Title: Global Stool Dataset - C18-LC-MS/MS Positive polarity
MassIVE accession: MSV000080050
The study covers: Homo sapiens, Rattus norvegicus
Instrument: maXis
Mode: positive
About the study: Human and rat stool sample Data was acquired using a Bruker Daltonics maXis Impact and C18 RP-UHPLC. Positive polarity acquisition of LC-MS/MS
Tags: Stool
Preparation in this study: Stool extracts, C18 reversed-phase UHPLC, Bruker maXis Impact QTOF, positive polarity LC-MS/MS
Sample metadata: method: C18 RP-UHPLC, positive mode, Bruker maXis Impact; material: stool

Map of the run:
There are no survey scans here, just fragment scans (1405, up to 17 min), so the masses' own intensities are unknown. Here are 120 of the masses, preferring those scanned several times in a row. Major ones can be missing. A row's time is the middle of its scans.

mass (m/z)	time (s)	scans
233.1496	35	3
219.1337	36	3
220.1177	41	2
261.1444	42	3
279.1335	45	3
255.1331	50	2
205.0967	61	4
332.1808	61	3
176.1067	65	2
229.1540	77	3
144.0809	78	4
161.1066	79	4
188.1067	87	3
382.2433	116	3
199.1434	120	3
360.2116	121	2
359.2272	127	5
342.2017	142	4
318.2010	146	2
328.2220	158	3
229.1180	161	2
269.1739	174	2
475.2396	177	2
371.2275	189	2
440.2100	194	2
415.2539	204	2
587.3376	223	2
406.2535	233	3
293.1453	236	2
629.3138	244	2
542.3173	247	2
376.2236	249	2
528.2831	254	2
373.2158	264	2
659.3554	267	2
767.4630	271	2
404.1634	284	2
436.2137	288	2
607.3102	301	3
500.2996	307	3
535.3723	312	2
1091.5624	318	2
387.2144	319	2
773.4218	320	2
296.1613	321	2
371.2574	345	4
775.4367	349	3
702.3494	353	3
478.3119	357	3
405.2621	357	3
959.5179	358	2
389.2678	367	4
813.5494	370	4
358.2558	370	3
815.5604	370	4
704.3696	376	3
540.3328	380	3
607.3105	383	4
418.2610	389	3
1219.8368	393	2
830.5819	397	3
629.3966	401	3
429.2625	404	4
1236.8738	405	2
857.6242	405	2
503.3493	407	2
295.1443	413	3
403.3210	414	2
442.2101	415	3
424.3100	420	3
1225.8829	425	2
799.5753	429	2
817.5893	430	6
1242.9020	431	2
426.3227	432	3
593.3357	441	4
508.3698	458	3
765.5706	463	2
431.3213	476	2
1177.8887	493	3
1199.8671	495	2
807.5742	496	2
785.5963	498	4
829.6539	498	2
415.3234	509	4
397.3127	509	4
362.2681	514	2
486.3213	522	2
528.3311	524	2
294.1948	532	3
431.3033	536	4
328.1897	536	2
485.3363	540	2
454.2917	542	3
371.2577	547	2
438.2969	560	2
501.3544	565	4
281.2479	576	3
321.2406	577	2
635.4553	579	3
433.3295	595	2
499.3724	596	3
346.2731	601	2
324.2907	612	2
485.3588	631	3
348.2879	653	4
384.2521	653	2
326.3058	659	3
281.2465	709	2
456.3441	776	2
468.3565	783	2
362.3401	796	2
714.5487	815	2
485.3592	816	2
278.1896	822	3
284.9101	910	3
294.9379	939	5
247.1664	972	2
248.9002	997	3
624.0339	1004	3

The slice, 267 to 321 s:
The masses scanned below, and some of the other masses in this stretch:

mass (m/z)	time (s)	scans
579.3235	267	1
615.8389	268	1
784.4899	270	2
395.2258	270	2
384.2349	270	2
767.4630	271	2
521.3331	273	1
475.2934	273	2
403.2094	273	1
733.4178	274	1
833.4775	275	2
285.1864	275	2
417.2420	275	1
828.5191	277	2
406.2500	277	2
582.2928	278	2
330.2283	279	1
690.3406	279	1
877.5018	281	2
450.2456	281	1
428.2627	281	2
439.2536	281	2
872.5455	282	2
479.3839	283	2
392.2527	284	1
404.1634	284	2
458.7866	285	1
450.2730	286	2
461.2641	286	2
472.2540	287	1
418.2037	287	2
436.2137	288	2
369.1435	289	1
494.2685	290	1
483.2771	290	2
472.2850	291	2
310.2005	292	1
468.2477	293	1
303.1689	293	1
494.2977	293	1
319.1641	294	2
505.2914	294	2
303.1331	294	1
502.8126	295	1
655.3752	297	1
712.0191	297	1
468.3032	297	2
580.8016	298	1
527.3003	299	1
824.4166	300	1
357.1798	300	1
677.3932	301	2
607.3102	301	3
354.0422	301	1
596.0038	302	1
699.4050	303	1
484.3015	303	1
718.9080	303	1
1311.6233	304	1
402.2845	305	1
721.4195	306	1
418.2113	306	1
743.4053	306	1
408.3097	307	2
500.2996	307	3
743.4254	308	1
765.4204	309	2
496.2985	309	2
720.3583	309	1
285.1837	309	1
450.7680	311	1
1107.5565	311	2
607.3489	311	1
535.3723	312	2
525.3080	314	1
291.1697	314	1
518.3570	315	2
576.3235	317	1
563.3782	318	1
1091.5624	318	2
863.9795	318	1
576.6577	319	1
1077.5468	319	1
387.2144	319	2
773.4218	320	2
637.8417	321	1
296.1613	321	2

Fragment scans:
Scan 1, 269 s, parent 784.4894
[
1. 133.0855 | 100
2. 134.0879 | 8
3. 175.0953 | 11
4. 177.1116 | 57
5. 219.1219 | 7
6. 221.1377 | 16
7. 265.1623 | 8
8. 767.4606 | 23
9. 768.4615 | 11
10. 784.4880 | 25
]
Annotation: Likely HO-PEG17-OH, OCCOCCOCCOCCOCCOCCOCCOCCOCCOCCOCCOCCOCCOCCOCCOCCOCCO (C34H70O18, [M+NH4]+). Confidence 0.74. Likely class: Organooxygen compounds.
Assigned peaks:
  133.0855 C6H13O3+ (*CCOCCOCCO)
  175.0953 C8H15O4+
  177.1116 C8H17O4+ (*CCOCCOCCOCCO)
  219.1219 C10H19O5+
  221.1377 C10H21O5+ (*CCOCCOCCOCCOCCO)
  265.1623 C12H25O6+ (*CCOCCOCCOCCOCCOCCO)
  767.4606 C34H71O18+
  784.4880 C34H74NO18+ precursor
Candidates for C34H70O18 [M+NH4]+, with the chance of each:
  74% HO-PEG17-OH, OCCOCCOCCOCCOCCOCCOCCOCCOCCOCCOCCOCCOCCOCCOCCOCCOCCO
  26% none of these

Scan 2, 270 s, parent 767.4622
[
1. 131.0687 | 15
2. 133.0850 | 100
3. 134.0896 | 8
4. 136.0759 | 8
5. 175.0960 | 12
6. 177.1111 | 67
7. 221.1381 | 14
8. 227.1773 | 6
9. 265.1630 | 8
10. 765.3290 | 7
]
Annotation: Comes out with scan 1, and the two masses fit one molecule, C34H70O18, as [M+NH4]+ there and [M+H]+ here. Likely HO-PEG17-OH, OCCOCCOCCOCCOCCOCCOCCOCCOCCOCCOCCOCCOCCOCCOCCOCCOCCO (C34H70O18, [M+H]+). Confidence 0.81.
Assigned peaks:
  131.0687 C6H11O3+
  133.0850 C6H13O3+ (*CCOCCOCCO)
  175.0960 C8H15O4+
  177.1111 C8H17O4+ (*CCOCCOCCOCCO)
  221.1381 C10H21O5+ (*CCOCCOCCOCCOCCO)
  227.1773 C17H23+
  265.1630 C12H25O6+ (*CCOCCOCCOCCOCCOCCO)
Candidates for C34H70O18 [M+H]+, with the chance of each:
  81% HO-PEG17-OH, OCCOCCOCCOCCOCCOCCOCCOCCOCCOCCOCCOCCOCCOCCOCCOCCOCCO
  19% none of these

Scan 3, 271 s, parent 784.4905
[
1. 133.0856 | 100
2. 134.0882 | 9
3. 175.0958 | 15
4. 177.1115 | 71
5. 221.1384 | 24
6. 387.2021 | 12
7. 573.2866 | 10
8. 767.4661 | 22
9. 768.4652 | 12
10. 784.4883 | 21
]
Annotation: [M+NH4]+ of C34H70O18; probably HO-PEG17-OH, OCCOCCOCCOCCOCCOCCOCCOCCOCCOCCOCCOCCOCCOCCOCCOCCOCCO or a near isomer. Confidence 0.73. Likely class: Organooxygen compounds.
Assigned peaks:
  133.0856 C6H13O3+
  175.0958 C8H15O4+
  177.1115 C8H17O4+
  221.1384 C10H21O5+
  387.2021 C19H31O8+
  767.4661 C34H71O18+
  768.4652 C33H70NO18+
  784.4883 C34H74NO18+ precursor
Candidates for C34H70O18 [M+NH4]+, with the chance of each:
  34% HO-PEG17-OH, OCCOCCOCCOCCOCCOCCOCCOCCOCCOCCOCCOCCOCCOCCOCCOCCOCCO
  66% none of these

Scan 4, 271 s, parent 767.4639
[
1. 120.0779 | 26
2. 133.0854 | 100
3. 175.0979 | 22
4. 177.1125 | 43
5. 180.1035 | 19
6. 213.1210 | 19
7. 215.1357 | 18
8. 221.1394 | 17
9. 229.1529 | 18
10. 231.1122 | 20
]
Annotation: Elutes with scan 1, and the two masses fit one molecule, C34H70O18, as [M+NH4]+ there and [M+H]+ here. That would make the ion C34H71O18+.

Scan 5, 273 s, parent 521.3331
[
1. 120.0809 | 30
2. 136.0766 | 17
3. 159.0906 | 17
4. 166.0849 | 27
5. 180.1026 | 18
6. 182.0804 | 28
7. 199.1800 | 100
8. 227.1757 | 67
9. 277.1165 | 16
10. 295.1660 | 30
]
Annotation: Tentative composition C27H45N4O6+. This scan alone may not settle the call. Confidence 0.78.
Assigned peaks:
  120.0809 C8H10N+
  136.0766 C8H10NO+
  159.0906 C10H11N2+
  166.0849 C9H12NO2+
  180.1026 C10H14NO2+
  182.0804 C9H12NO3+
  199.1800 C11H23N2O+
  227.1757 C12H23N2O2+
  295.1660 C15H23N2O4+

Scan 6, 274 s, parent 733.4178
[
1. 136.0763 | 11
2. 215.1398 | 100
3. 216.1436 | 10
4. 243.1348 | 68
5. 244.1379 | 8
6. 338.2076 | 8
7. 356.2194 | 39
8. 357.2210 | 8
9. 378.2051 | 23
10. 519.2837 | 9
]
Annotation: C36H57N6O10+; most likely C36H56N6O10 as [M+H]+. No structure assigned. Confidence 0.88. Likely class: Polypeptides.
Assigned peaks:
  136.0763 C8H10NO+

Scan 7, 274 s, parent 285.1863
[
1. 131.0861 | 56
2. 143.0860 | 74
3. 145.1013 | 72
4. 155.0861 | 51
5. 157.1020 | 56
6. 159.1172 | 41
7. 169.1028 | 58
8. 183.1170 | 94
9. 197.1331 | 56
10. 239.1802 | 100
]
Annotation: Tentative composition C19H25O2+. Confidence 0.88.
Assigned peaks:
  131.0861 C10H11+
  143.0860 C11H11+
  145.1013 C11H13+
  155.0861 C12H11+
  157.1020 C12H13+
  159.1172 C12H15+
  183.1170 C14H15+
  197.1331 C15H17+
  239.1802 C18H23+

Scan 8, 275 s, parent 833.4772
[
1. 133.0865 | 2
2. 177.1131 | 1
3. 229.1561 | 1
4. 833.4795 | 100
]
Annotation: Tentatively OCCOCCOCCOCCOCCOCCOCCOCCOCCOCCOCCOCCOCCOCCOCCOCCOCCOCCO (C36H74O19, [M+Na]+). This ion alone may not settle the call. Confidence 0.56.
Assigned peaks:
  133.0865 C6H13O3+
  177.1131 C8H17O4+

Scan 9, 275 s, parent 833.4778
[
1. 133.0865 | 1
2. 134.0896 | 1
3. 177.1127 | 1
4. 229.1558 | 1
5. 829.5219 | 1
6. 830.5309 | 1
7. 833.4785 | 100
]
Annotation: Tentatively OCCOCCOCCOCCOCCOCCOCCOCCOCCOCCOCCOCCOCCOCCOCCOCCOCCOCCO (C36H74O19, [M+Na]+). Confidence 0.56. Likely class: Organooxygen compounds. This ion alone may not settle the call.
Assigned peaks:
  133.0865 C6H13O3+
  177.1127 C8H17O4+
  833.4785 C36H74NaO19+ precursor

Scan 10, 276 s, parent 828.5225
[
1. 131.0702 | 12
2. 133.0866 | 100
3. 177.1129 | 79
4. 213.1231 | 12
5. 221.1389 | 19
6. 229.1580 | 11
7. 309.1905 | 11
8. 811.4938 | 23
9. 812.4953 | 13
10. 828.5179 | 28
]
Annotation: Comes out with scan 8, and the two masses fit one molecule, C36H74O19, as [M+Na]+ there and [M+NH4]+ here. Tentatively OCCOCCOCCOCCOCCOCCOCCOCCOCCOCCOCCOCCOCCOCCOCCOCCOCCOCCO (C36H74O19, [M+NH4]+). Confidence 0.58. Likely class: Organooxygen compounds.
Assigned peaks:
  131.0702 C6H11O3+
  133.0866 C6H13O3+
  177.1129 C8H17O4+
  221.1389 C10H21O5+
  229.1580 C16H21O+
  309.1905 C14H29O7+
  811.4938 C36H75O19+
  828.5179 C36H78NO19+ precursor
Candidates for C36H74O19 [M+NH4]+, with the chance of each:
  58% OCCOCCOCCOCCOCCOCCOCCOCCOCCOCCOCCOCCOCCOCCOCCOCCOCCOCCO
  42% none of these

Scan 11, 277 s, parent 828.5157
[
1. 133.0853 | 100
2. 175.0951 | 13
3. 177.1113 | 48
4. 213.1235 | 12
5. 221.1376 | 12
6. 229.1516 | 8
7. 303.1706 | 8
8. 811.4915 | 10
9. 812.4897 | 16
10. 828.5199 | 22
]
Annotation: Appears at about the same time as scan 8, and together they fit one molecule, C36H74O19, as [M+Na]+ there and [M+NH4]+ here. Likely OCCOCCOCCOCCOCCOCCOCCOCCOCCOCCOCCOCCOCCOCCOCCOCCOCCOCCO (C36H74O19, [M+NH4]+). Confidence 0.73.
Assigned peaks:
  133.0853 C6H13O3+ (*CCOCCOCCO)
  175.0951 C8H15O4+
  177.1113 C8H17O4+ (*CCOCCOCCOCCO)
  221.1376 C10H21O5+ (*CCOCCOCCOCCOCCO)
  303.1706 C22H23O+
  811.4915 C36H75O19+
  812.4897 C35H74NO19+
  828.5199 C36H78NO19+ precursor
Candidates for C36H74O19 [M+NH4]+, with the chance of each:
  73% OCCOCCOCCOCCOCCOCCOCCOCCOCCOCCOCCOCCOCCOCCOCCOCCOCCOCCO
  27% none of these

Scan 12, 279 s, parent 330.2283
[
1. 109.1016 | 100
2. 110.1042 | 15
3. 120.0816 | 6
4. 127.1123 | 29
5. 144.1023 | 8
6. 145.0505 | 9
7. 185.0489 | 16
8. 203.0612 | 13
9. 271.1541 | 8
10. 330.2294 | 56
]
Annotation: Tentative composition C17H32NO5+. This scan alone may not settle the call. Confidence 0.75.
Assigned peaks:
  109.1016 C8H13+
  120.0816 C8H10N+
  127.1123 C8H15O+
  144.1023 C7H14NO2+
  145.0505 C6H9O4+
  271.1541 C14H23O5+
  330.2294 C17H32NO5+ precursor

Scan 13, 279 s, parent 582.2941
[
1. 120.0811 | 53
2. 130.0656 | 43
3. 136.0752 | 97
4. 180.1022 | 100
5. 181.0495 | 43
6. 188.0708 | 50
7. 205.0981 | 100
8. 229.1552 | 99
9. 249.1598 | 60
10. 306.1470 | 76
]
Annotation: C30H40N5O7+; most likely C30H39N5O7 as [M+H]+. No structure assigned. Confidence 0.92. Likely class: Polypeptides. This scan alone may not settle the call.
Assigned peaks:
  120.0811 C8H10N+
  130.0656 C9H8N+
  136.0752 C8H10NO+
  180.1022 C10H14NO2+
  188.0708 C11H10NO2+
  249.1598 C14H21N2O2+
Candidates for C30H39N5O7 [M+H]+, with the chance of each:
  8% CCC(C)C(NC(=O)C(N)Cc1ccc(O)cc1)C(=O)NC(C(=O)NC(Cc1c[nH]c2ccccc12)C(=O)O)C(C)O (in silico)
  5% CC(C)CC(NC(=O)C(N)Cc1ccc(O)cc1)C(=O)NC(C(=O)NC(Cc1c[nH]c2ccccc12)C(=O)O)C(C)O (in silico)
  87% none of these

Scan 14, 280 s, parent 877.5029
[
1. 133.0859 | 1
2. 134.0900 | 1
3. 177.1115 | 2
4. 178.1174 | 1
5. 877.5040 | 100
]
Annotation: Tentative composition C38H78NaO20+. Confidence 0.53.
Assigned peaks:
  133.0859 C6H13O3+
  177.1115 C8H17O4+
  877.5040 C38H78NaO20+ precursor
Candidates for C38H78O20 [M+Na]+, with the chance of each:
  24% OCCOCCOCCOCCOCCOCCOCCOCCOCCOCCOCCOCCOCCOCCOCCOCCOCCOCCOCCO
  76% none of these

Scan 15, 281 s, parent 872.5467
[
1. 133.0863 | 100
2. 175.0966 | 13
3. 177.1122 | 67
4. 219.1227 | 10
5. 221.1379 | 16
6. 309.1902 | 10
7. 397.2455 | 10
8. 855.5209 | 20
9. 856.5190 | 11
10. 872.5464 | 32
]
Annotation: Tentatively OCCOCCOCCOCCOCCOCCOCCOCCOCCOCCOCCOCCOCCOCCOCCOCCOCCOCCOCCO (C38H78O20, [M+NH4]+). Confidence 0.62. Likely class: Organooxygen compounds.
Assigned peaks:
  133.0863 C6H13O3+
  175.0966 C8H15O4+
  177.1122 C8H17O4+
  219.1227 C10H19O5+
  221.1379 C10H21O5+
  309.1902 C14H29O7+
  855.5209 C38H79O20+
  872.5464 C38H82NO20+ precursor
Candidates for C38H78O20 [M+NH4]+, with the chance of each:
  62% OCCOCCOCCOCCOCCOCCOCCOCCOCCOCCOCCOCCOCCOCCOCCOCCOCCOCCOCCO
  38% none of these

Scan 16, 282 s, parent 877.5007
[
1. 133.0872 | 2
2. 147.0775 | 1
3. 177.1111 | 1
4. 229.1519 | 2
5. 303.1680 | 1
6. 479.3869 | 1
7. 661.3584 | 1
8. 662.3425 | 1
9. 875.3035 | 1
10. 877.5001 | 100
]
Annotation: Comes out with scan 15, and the two masses fit one molecule, C38H78O20, as [M+NH4]+ there and [M+Na]+ here. That would make the ion C38H78NaO20+.
Assigned peaks:
  133.0872 C6H13O3+
  177.1111 C8H17O4+
  661.3584 C29H57O16+
  877.5001 C38H78NaO20+ precursor

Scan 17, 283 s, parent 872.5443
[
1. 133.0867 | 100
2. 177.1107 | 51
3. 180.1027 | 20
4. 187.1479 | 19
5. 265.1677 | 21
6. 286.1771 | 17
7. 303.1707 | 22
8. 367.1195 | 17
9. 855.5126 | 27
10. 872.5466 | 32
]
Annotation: Tentative composition C38H82NO20+. Confidence 0.76.
Assigned peaks:
  133.0867 C6H13O3+
  177.1107 C8H17O4+
  180.1027 C10H14NO2+
  187.1479 C14H19+
  286.1771 C18H24NO2+
  303.1707 C22H23O+
  855.5126 C38H79O20+
  872.5466 C38H82NO20+ precursor

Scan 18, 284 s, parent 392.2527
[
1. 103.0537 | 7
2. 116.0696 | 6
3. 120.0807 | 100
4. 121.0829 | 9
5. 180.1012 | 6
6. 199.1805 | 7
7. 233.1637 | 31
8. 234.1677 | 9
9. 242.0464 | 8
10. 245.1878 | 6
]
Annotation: C21H34N3O4+; most likely C21H33N3O4 as [M+H]+. No structure assigned. Confidence 0.76.
Assigned peaks:
  103.0537 C8H7+
  116.0696 C5H10NO2+
  120.0807 C8H10N+
  180.1012 C10H14NO2+
  199.1805 C11H23N2O+
  233.1637 C14H21N2O+
Candidates for C21H33N3O4 [M+H]+, with the chance of each:
  21% Phe-Leu-Ile, CCC(C)C(NC(=O)C(CC(C)C)NC(=O)C(N)Cc1ccccc1)C(=O)O
  17% Phe-Ile-Ile, CCC(C)C(NC(=O)C(NC(=O)C(N)Cc1ccccc1)C(C)CC)C(=O)O
  14% Phe-Leu-Leu, CC(C)CC(NC(=O)C(CC(C)C)NC(=O)C(N)Cc1ccccc1)C(=O)O
  5% Phe-Ile-Leu, CCC(C)C(NC(=O)C(N)Cc1ccccc1)C(=O)NC(CC(C)C)C(=O)O
  43% none of these

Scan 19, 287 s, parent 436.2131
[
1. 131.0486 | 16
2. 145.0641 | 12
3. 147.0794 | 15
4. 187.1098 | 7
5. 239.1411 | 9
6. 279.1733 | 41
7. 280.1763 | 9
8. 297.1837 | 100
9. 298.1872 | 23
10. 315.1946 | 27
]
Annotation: Appears at about the same time as scan 18, and the two masses fit one molecule, C21H33N3O4, as [M+H]+ there and [M+2Na-H]+ here. Without that clue: Tentative composition C23H34NO5S+. Confidence 0.69.
Assigned peaks:
  131.0486 C9H7O+
  145.0641 C10H9O+
  147.0794 C10H11O+
  187.1098 C13H15O+
  239.1411 C17H19O+
  279.1733 C20H23O+
  297.1837 C20H25O2+

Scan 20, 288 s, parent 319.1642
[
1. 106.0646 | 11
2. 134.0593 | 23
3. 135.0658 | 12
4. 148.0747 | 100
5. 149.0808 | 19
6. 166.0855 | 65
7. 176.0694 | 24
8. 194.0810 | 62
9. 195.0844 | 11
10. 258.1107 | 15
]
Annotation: C17H23N2O4+; most likely C17H22N2O4 as [M+H]+. No structure assigned. Confidence 0.86.
Assigned peaks:
  106.0646 C7H8N+
  134.0593 C8H8NO+
  135.0658 C5H11O4+
  148.0747 C9H10NO+
  166.0855 C9H12NO2+
  176.0694 C10H10NO2+
  194.0810 C10H12NO3+
  258.1107 C15H16NO3+

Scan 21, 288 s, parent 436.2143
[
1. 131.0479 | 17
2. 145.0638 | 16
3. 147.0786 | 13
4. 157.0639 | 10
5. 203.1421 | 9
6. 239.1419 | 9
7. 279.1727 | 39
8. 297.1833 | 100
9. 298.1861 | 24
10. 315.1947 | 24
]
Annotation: Elutes with scan 18, and together they fit one molecule, C21H33N3O4, as [M+H]+ there and [M+2Na-H]+ here. Without that clue: Tentative composition C23H34NO5S+. Confidence 0.69.
Assigned peaks:
  131.0479 C9H7O+
  145.0638 C10H9O+
  147.0786 C10H11O+
  157.0639 C11H9O+
  203.1421 C14H19O+
  239.1419 C17H19O+
  279.1727 C20H23O+
  297.1833 C20H25O2+

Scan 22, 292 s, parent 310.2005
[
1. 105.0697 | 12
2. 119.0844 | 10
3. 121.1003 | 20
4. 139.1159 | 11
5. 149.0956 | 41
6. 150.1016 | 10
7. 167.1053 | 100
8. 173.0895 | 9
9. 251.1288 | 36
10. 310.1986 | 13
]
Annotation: Tentative composition C17H28NO4+. Confidence 0.63.
Assigned peaks:
  105.0697 C8H9+
  119.0844 C9H11+
  121.1003 C9H13+
  149.0956 C10H13O+
  167.1053 C10H15O2+
  251.1288 C14H19O4+
  310.1986 C17H28NO4+ precursor

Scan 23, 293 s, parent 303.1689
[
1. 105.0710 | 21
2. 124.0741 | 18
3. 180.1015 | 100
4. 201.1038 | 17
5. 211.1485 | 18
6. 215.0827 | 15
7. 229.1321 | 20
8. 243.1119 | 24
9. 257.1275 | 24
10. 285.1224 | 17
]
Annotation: Tentative composition C17H23N2O3+. This scan alone may not settle the call. Confidence 0.73.
Assigned peaks:
  105.0710 C8H9+
  124.0741 C7H10NO+
  180.1015 C10H14NO2+
  201.1038 C12H13N2O+
  211.1485 C16H19+
  215.0827 C12H11N2O2+
  229.1321 C14H17N2O+
  243.1119 C14H15N2O2+
  257.1275 C15H17N2O2+

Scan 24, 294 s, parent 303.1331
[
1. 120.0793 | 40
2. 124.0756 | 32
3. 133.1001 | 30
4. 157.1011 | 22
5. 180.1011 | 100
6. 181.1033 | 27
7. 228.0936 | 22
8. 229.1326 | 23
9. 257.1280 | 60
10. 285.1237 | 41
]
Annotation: Tentative composition C16H19N2O4+. Confidence 0.54.
Assigned peaks:
  120.0793 C8H10N+
  124.0756 C7H10NO+
  133.1001 C10H13+
  157.1011 C12H13+
  180.1011 C10H14NO2+
  229.1326 C14H17N2O+
  257.1280 C15H17N2O2+
  285.1237 C16H17N2O3+

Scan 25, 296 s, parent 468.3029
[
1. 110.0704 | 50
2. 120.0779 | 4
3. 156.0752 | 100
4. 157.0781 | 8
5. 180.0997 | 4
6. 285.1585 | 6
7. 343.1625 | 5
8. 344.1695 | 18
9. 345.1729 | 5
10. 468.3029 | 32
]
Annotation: Tentative composition C24H42N3O6+. Confidence 0.64.
Assigned peaks:
  110.0704 C5H8N3+
  156.0752 C6H10N3O2+
  180.0997 C10H14NO2+
  468.3029 C24H42N3O6+ precursor

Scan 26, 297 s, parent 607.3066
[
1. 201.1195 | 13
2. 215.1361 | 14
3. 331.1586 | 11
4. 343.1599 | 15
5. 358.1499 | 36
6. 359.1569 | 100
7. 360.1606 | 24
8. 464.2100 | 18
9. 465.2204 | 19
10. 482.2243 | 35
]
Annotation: Tentative composition C33H43N4O7+. This scan alone may not settle the call. Confidence 0.56.
Assigned peaks:
  215.1361 C10H19N2O3+
  331.1586 C13H23N4O6+
  343.1599 C14H23N4O6+
  464.2100 C27H30NO6+
  482.2243 C26H32N3O6+

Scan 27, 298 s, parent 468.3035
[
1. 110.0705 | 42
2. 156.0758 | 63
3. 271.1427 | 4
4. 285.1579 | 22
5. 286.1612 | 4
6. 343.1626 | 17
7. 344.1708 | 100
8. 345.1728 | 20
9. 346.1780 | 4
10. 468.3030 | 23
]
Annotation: Tentative composition C24H42N3O6+. This scan alone may not settle the call.

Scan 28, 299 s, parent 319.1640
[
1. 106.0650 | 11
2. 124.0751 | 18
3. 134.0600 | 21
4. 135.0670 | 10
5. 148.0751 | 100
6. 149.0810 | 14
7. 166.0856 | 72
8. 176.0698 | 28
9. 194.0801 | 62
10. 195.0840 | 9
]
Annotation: C17H23N2O4+; most likely C17H22N2O4 as [M+H]+. No structure assigned. Confidence 0.86.
Assigned peaks:
  106.0650 C7H8N+
  124.0751 C7H10NO+
  134.0600 C8H8NO+
  148.0751 C9H10NO+
  166.0856 C9H12NO2+
  176.0698 C10H10NO2+
  194.0801 C10H12NO3+

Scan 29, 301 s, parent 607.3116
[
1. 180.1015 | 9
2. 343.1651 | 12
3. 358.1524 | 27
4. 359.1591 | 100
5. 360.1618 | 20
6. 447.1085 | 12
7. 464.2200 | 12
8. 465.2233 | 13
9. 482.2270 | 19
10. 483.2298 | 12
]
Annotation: C33H43N4O7+; most likely C33H42N4O7 as [M+H]+. No structure assigned. Confidence 0.88. Likely class: Tetrapyrroles and derivatives.
Assigned peaks:
  180.1015 C10H14NO2+
  358.1524 C22H20N3O2+
  465.2233 C28H33O6+
  483.2298 C30H31N2O4+

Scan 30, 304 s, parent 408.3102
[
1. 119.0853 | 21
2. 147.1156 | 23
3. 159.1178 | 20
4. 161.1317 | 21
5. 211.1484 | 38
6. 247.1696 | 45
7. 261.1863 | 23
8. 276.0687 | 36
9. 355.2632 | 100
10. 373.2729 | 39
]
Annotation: Tentative composition C24H42NO4+. Confidence 0.84. Likely class: Steroids and steroid derivatives.
Assigned peaks:
  119.0853 C9H11+
  147.1156 C11H15+
  159.1178 C12H15+
  161.1317 C12H17+
  211.1484 C16H19+
  247.1696 C16H23O2+
  261.1863 C17H25O2+
  355.2632 C24H35O2+
  373.2729 C24H37O3+
Candidates, with the chance of each:
  11% 3a,7k-chenodeoxy-cholic-acid, CC(CCC(=O)O)C1CCC2C3C(=O)CC4CC(O)CCC4(C)C3CCC12C as [M+NH4]+
  7% CC(CCC(=O)O)C1CCC2C3C(O)CC4CC(N)CCC4(C)C3CC(O)C12C as [M+H]+
  6% 7alpha-hydroxy-3-oxo-5beta-cholan-24-oate, CC(CCC(=O)O)C1CCC2C3C(O)CC4CC(=O)CCC4(C)C3CCC12C as [M+NH4]+
  76% none of these

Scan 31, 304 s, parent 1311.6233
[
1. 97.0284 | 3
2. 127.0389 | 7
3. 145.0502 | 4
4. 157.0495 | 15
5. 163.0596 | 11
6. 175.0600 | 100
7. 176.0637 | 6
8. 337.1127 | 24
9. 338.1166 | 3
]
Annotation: Composition C61H99O30+; not identified further. This scan alone may not settle the call. Confidence 0.96.
Assigned peaks:
  127.0389 C6H7O3+
  145.0502 C6H9O4+
  157.0495 C7H9O4+
  163.0596 C6H11O5+
  175.0600 C7H11O5+
  337.1127 C13H21O10+

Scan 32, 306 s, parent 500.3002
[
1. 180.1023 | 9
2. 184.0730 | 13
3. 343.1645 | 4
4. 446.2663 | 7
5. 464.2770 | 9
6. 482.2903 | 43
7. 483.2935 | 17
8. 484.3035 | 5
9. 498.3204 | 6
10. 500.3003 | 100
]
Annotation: Tentatively Taurodeoxycholic acid, CC(CCC(=O)NCCS(=O)(=O)O)C1CCC2C3CCC4CC(O)CCC4(C)C3CC(O)C12C or a related isomer (C26H45NO6S, [M+H]+). Confidence 0.58.
Assigned peaks:
  180.1023 C10H14NO2+
  464.2770 C26H42NO4S+
  482.2903 C26H44NO5S+
  500.3003 C26H46NO6S+ precursor
Candidates for C26H45NO6S [M+H]+, with the chance of each:
  28% Taurodeoxycholic acid, CC(CCC(=O)NCCS(=O)(=O)O)C1CCC2C3CCC4CC(O)CCC4(C)C3CC(O)C12C
  72% none of these

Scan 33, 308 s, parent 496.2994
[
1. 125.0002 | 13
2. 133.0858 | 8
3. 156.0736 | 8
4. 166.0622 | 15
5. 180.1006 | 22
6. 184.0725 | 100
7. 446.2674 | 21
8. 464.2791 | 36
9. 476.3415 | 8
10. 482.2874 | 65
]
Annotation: Tentative composition C23H47NO8P+. This scan alone may not settle the call. Confidence 0.88.
Assigned peaks:
  125.0002 C2H6O4P+
  133.0858 C6H13O3+
  166.0622 C5H13NO3P+
  180.1006 C10H14NO2+
  184.0725 C5H15NO4P+
  446.2674 C22H41NO6P+
  464.2791 C22H43NO7P+
  482.2874 C22H45NO8P+

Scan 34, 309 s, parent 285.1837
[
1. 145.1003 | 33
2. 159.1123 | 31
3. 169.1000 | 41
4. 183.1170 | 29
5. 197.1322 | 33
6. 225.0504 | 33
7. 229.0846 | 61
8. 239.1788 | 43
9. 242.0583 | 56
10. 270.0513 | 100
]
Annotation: Composition C19H25O2+; not identified further. This scan alone may not settle the call. Some main peaks are unassigned, so the spectrum may be mixed.

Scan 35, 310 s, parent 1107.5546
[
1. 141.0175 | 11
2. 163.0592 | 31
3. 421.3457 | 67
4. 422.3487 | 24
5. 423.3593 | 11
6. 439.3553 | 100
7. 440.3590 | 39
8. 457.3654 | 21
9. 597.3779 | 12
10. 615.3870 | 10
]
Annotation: Tentatively CC1(C)CC2C3=CCC4C5(C)CCC(OC6OC(C(=O)O)C(O)C(O)C6OC6OC(CO)C(O)C(O)C6O)C(C)(CO)C5CCC4(C)C3(C)CCC2(C)C(OC2OCC(O)C(O)C2OC2OC(CO)C(O)C(O)C2O)C1O or a related isomer (C53H86O24, [M+H]+). Confidence 0.53. Likely class: Organooxygen compounds.
Assigned peaks:
  141.0175 C6H5O4+
  163.0592 C6H11O5+
  421.3457 C30H45O+
  423.3593 C30H47O+
  439.3553 C30H47O2+
  457.3654 C30H49O3+

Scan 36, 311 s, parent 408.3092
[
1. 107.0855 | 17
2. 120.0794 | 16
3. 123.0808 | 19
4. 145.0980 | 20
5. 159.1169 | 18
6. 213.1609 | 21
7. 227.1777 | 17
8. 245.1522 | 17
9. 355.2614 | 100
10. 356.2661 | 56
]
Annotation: Tentative composition C24H42NO4+. Confidence 0.58.
Assigned peaks:
  107.0855 C8H11+
  120.0794 C8H10N+
  123.0808 C8H11O+
  159.1169 C12H15+
  213.1609 C16H21+
  355.2614 C24H35O2+
Candidates, with the chance of each:
  34% CC(CCC(=O)O)C1CCC2C3C(O)CC4CC(N)CCC4(C)C3CC(O)C12C as [M+H]+
  4% 7alpha-hydroxy-3-oxo-5beta-cholan-24-oate, CC(CCC(=O)O)C1CCC2C3C(O)CC4CC(=O)CCC4(C)C3CCC12C as [M+NH4]+
  62% none of these

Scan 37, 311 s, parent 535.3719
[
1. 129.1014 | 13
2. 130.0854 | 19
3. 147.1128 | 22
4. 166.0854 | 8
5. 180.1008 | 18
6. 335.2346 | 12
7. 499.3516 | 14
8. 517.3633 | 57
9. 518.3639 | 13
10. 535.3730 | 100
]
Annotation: Tentative composition C30H51N2O6+. Confidence 0.80.
Assigned peaks:
  129.1014 C6H13N2O+
  130.0854 C6H12NO2+
  147.1128 C6H15N2O2+
  166.0854 C9H12NO2+
  180.1008 C10H14NO2+
  335.2346 C19H31N2O3+
  499.3516 C30H47N2O4+
  517.3633 C30H49N2O5+
  535.3730 C30H51N2O6+ precursor

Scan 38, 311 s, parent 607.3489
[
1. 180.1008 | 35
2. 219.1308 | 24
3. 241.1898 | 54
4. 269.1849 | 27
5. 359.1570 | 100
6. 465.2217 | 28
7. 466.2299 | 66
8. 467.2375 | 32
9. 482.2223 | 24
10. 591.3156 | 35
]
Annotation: Tentative composition C34H47N4O6+. This ion alone may not settle the call. Confidence 0.68.
Assigned peaks:
  180.1008 C10H14NO2+
  219.1308 C9H19N2O4+
  241.1898 C13H25N2O2+
  269.1849 C14H25N2O3+
  359.1570 C19H23N2O5+
  465.2217 C28H33O6+
  466.2299 C26H32N3O5+
  467.2375 C28H35O6+
  482.2223 C26H32N3O6+
  591.3156 C33H43N4O6+

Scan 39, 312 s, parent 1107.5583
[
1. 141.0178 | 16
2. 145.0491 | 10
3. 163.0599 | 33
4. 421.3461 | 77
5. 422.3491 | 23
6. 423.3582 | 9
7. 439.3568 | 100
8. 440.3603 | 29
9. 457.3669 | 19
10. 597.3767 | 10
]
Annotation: Tentatively CC1(C)CC2C3=CCC4C5(C)CCC(OC6OC(C(=O)O)C(O)C(O)C6OC6OC(CO)C(O)C(O)C6O)C(C)(CO)C5CCC4(C)C3(C)CCC2(C)C(OC2OCC(O)C(O)C2OC2OC(CO)C(O)C(O)C2O)C1O or a related isomer (C53H86O24, [M+H]+). Confidence 0.53. Likely class: Organooxygen compounds.
Assigned peaks:
  141.0178 C6H5O4+
  145.0491 C6H9O4+
  163.0599 C6H11O5+
  423.3582 C30H47O+
  439.3568 C30H47O2+
  457.3669 C30H49O3+

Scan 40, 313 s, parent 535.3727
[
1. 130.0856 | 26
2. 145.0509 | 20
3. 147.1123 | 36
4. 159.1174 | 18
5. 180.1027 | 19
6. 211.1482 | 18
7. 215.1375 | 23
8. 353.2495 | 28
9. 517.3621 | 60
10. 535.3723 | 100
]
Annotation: Tentative composition C30H51N2O6+. Confidence 0.79. Likely class: Steroids and steroid derivatives. This scan alone may not settle the call.
Assigned peaks:
  130.0856 C6H12NO2+
  147.1123 C6H15N2O2+
  159.1174 C12H15+
  180.1027 C10H14NO2+
  211.1482 C16H19+
  215.1375 C10H19N2O3+
  517.3621 C30H49N2O5+
  535.3723 C30H51N2O6+ precursor

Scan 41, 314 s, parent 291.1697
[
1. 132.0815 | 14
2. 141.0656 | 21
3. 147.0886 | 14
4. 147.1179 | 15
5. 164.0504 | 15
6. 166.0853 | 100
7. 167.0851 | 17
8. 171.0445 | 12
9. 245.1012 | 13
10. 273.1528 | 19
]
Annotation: C16H23N2O3+; most likely C16H22N2O3 as [M+H]+. No structure assigned. This scan alone may not settle the call. Confidence 0.73.
Assigned peaks:
  132.0815 C9H10N+
  141.0656 C6H9N2O2+
  147.1179 C11H15+
  166.0853 C9H12NO2+
  167.0851 C13H11+

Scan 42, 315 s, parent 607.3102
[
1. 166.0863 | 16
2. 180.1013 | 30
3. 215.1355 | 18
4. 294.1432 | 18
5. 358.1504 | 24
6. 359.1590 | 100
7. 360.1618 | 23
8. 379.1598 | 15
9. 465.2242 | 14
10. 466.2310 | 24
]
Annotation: Tentative composition C33H43N4O7+. This scan alone may not settle the call. Confidence 0.75.
Assigned peaks:
  166.0863 C9H12NO2+
  180.1013 C10H14NO2+
  294.1432 C14H20N3O4+
  465.2242 C28H33O6+

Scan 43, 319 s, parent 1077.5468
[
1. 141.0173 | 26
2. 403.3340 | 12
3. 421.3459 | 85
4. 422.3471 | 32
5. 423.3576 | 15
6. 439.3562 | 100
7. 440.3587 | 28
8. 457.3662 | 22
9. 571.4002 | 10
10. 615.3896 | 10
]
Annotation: Tentatively CC1(C)CC2C3=CCC4C5(C)CCC(OC6OC(C(=O)O)C(O)C(O)C6OC6OC(CO)C(O)C(O)C6O)C(C)(CO)C5CCC4(C)C3(C)CCC2(C)C(OC2OCC(O)C(OC3OCC(O)C(O)C3O)C2O)C1O or a related isomer (C52H84O23, [M+H]+). Confidence 0.52.
Assigned peaks:
  141.0173 C6H5O4+
  403.3340 C30H43+
  423.3576 C30H47O+
  439.3562 C30H47O2+
  457.3662 C30H49O3+

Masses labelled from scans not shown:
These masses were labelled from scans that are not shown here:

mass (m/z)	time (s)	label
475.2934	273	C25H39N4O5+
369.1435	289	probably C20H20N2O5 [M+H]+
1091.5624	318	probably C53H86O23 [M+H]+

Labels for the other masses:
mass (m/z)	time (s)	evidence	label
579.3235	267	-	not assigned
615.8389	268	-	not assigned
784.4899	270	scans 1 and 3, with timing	probably [M+NH4]+ of the molecule that gives 767.4630 (likely HO-PEG17-OH), usually a lab contaminant
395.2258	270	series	probably an ethoxylated polymer, in a series 44.026 Da apart in neutral mass
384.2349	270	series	probably an ethoxylated polymer, in a series 44.026 Da apart in neutral mass
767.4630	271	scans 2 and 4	likely HO-PEG17-OH, C34H70O18 [M+H]+, usually a lab contaminant
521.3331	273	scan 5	tentatively C27H45N4O6+
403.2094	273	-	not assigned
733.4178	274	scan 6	probably C36H56N6O10 [M+H]+
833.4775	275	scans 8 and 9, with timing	probably [M+Na]+ of the molecule that gives 828.5191 (C36H74O19), usually a lab contaminant
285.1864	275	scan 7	tentatively C19H25O2+
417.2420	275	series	probably an ethoxylated polymer, in a series 44.026 Da apart in neutral mass
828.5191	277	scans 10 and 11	likely OCCOCCOCCOCCOCCOCCOCCOCCOCCOCCOCCOCCOCCOCCOCCOCCOCCOCCO, C36H74O19 [M+NH4]+, usually a lab contaminant
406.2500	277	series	probably an ethoxylated polymer, in a series 44.026 Da apart in neutral mass
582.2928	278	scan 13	probably C30H39N5O7 [M+H]+
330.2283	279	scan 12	tentatively C17H32NO5+
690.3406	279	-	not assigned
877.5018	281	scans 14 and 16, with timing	probably [M+Na]+ of the molecule that gives 872.5455 (C38H78O20), usually a lab contaminant
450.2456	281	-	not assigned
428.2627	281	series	probably an ethoxylated polymer, in a series 44.026 Da apart in neutral mass
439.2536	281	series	probably an ethoxylated polymer, in a series 44.026 Da apart in neutral mass
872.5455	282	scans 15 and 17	tentatively OCCOCCOCCOCCOCCOCCOCCOCCOCCOCCOCCOCCOCCOCCOCCOCCOCCOCCOCCO, C38H78O20 [M+NH4]+, usually a lab contaminant
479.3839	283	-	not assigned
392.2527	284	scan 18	probably C21H33N3O4 [M+H]+
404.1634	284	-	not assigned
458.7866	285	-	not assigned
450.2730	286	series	probably an ethoxylated polymer, in a series 44.026 Da apart in neutral mass
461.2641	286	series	probably an ethoxylated polymer, in a series 44.026 Da apart in neutral mass
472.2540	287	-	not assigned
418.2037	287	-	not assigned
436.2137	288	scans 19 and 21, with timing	tentatively C23H34NO5S+, though it may just be [M+2Na-H]+ of the molecule that gives 392.2527 (C21H33N3O4)
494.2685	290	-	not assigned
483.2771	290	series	probably an ethoxylated polymer, in a series 44.026 Da apart in neutral mass
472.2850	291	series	probably an ethoxylated polymer, in a series 44.026 Da apart in neutral mass
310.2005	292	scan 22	tentatively C17H28NO4+
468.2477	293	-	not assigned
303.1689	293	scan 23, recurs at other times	tentatively C17H23N2O3+ (perhaps background, or a peak's tail)
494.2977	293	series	probably an ethoxylated polymer, in a series 44.026 Da apart in neutral mass
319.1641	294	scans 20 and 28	probably C17H22N2O4 [M+H]+
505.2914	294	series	probably an ethoxylated polymer, in a series 44.026 Da apart in neutral mass
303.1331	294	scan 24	tentatively C16H19N2O4+
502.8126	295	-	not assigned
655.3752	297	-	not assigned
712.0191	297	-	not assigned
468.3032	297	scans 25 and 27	tentatively C24H42N3O6+
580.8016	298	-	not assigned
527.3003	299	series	probably an ethoxylated polymer, in a series 44.026 Da apart in neutral mass
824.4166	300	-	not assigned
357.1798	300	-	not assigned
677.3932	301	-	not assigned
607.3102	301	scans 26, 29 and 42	probably C33H42N4O7 [M+H]+
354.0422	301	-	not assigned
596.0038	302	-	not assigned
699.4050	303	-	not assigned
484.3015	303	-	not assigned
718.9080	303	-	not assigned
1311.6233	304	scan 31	probably C61H99O30+
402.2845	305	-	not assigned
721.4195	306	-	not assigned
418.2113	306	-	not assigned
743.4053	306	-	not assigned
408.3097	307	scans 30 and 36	tentatively C24H42NO4+
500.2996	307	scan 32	tentatively Taurodeoxycholic acid or an isomer, C26H45NO6S [M+H]+
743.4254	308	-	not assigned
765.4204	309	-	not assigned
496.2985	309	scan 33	tentatively C23H47NO8P+
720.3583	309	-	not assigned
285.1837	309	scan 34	probably C19H25O2+ (the spectrum may be mixed)
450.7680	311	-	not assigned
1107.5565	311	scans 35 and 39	tentatively CC1(C)CC2C3=CCC4C5(C)CCC(OC6OC(C(=O)O)C(O)C(O)C6OC6OC(CO)C(O)C(O)C6O)C(C)(CO)C5CCC4(C)C3(C)CCC2(C)C(OC2OCC(O)C(O)C2OC2OC(CO)C(O)C(O)C2O)C1O or an isomer, C53H86O24 [M+H]+
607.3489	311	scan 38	tentatively C34H47N4O6+
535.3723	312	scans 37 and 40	tentatively C30H51N2O6+
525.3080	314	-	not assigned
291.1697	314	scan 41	probably C16H22N2O3 [M+H]+
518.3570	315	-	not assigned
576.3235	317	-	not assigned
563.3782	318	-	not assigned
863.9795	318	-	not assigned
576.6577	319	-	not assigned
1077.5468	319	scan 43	tentatively CC1(C)CC2C3=CCC4C5(C)CCC(OC6OC(C(=O)O)C(O)C(O)C6OC6OC(CO)C(O)C(O)C6O)C(C)(CO)C5CCC4(C)C3(C)CCC2(C)C(OC2OCC(O)C(OC3OCC(O)C(O)C3O)C2O)C1O or an isomer, C52H84O23 [M+H]+
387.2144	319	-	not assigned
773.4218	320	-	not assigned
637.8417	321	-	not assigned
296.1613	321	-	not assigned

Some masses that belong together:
- At 271 s, 2 masses probably come from one molecule, likely HO-PEG17-OH (C34H70O18), usually a lab contaminant: 767.4630 [M+H]+ and 784.4899 [M+NH4]+.
- At 277 s, 2 masses probably come from one molecule, likely OCCOCCOCCOCCOCCOCCOCCOCCOCCOCCOCCOCCOCCOCCOCCOCCOCCOCCO (C36H74O19), usually a lab contaminant: 828.5191 [M+NH4]+ and 833.4775 [M+Na]+.
- At 282 s, 2 masses probably come from one molecule, tentatively OCCOCCOCCOCCOCCOCCOCCOCCOCCOCCOCCOCCOCCOCCOCCOCCOCCOCCOCCO (C38H78O20), usually a lab contaminant: 872.5455 [M+NH4]+ and 877.5018 [M+Na]+.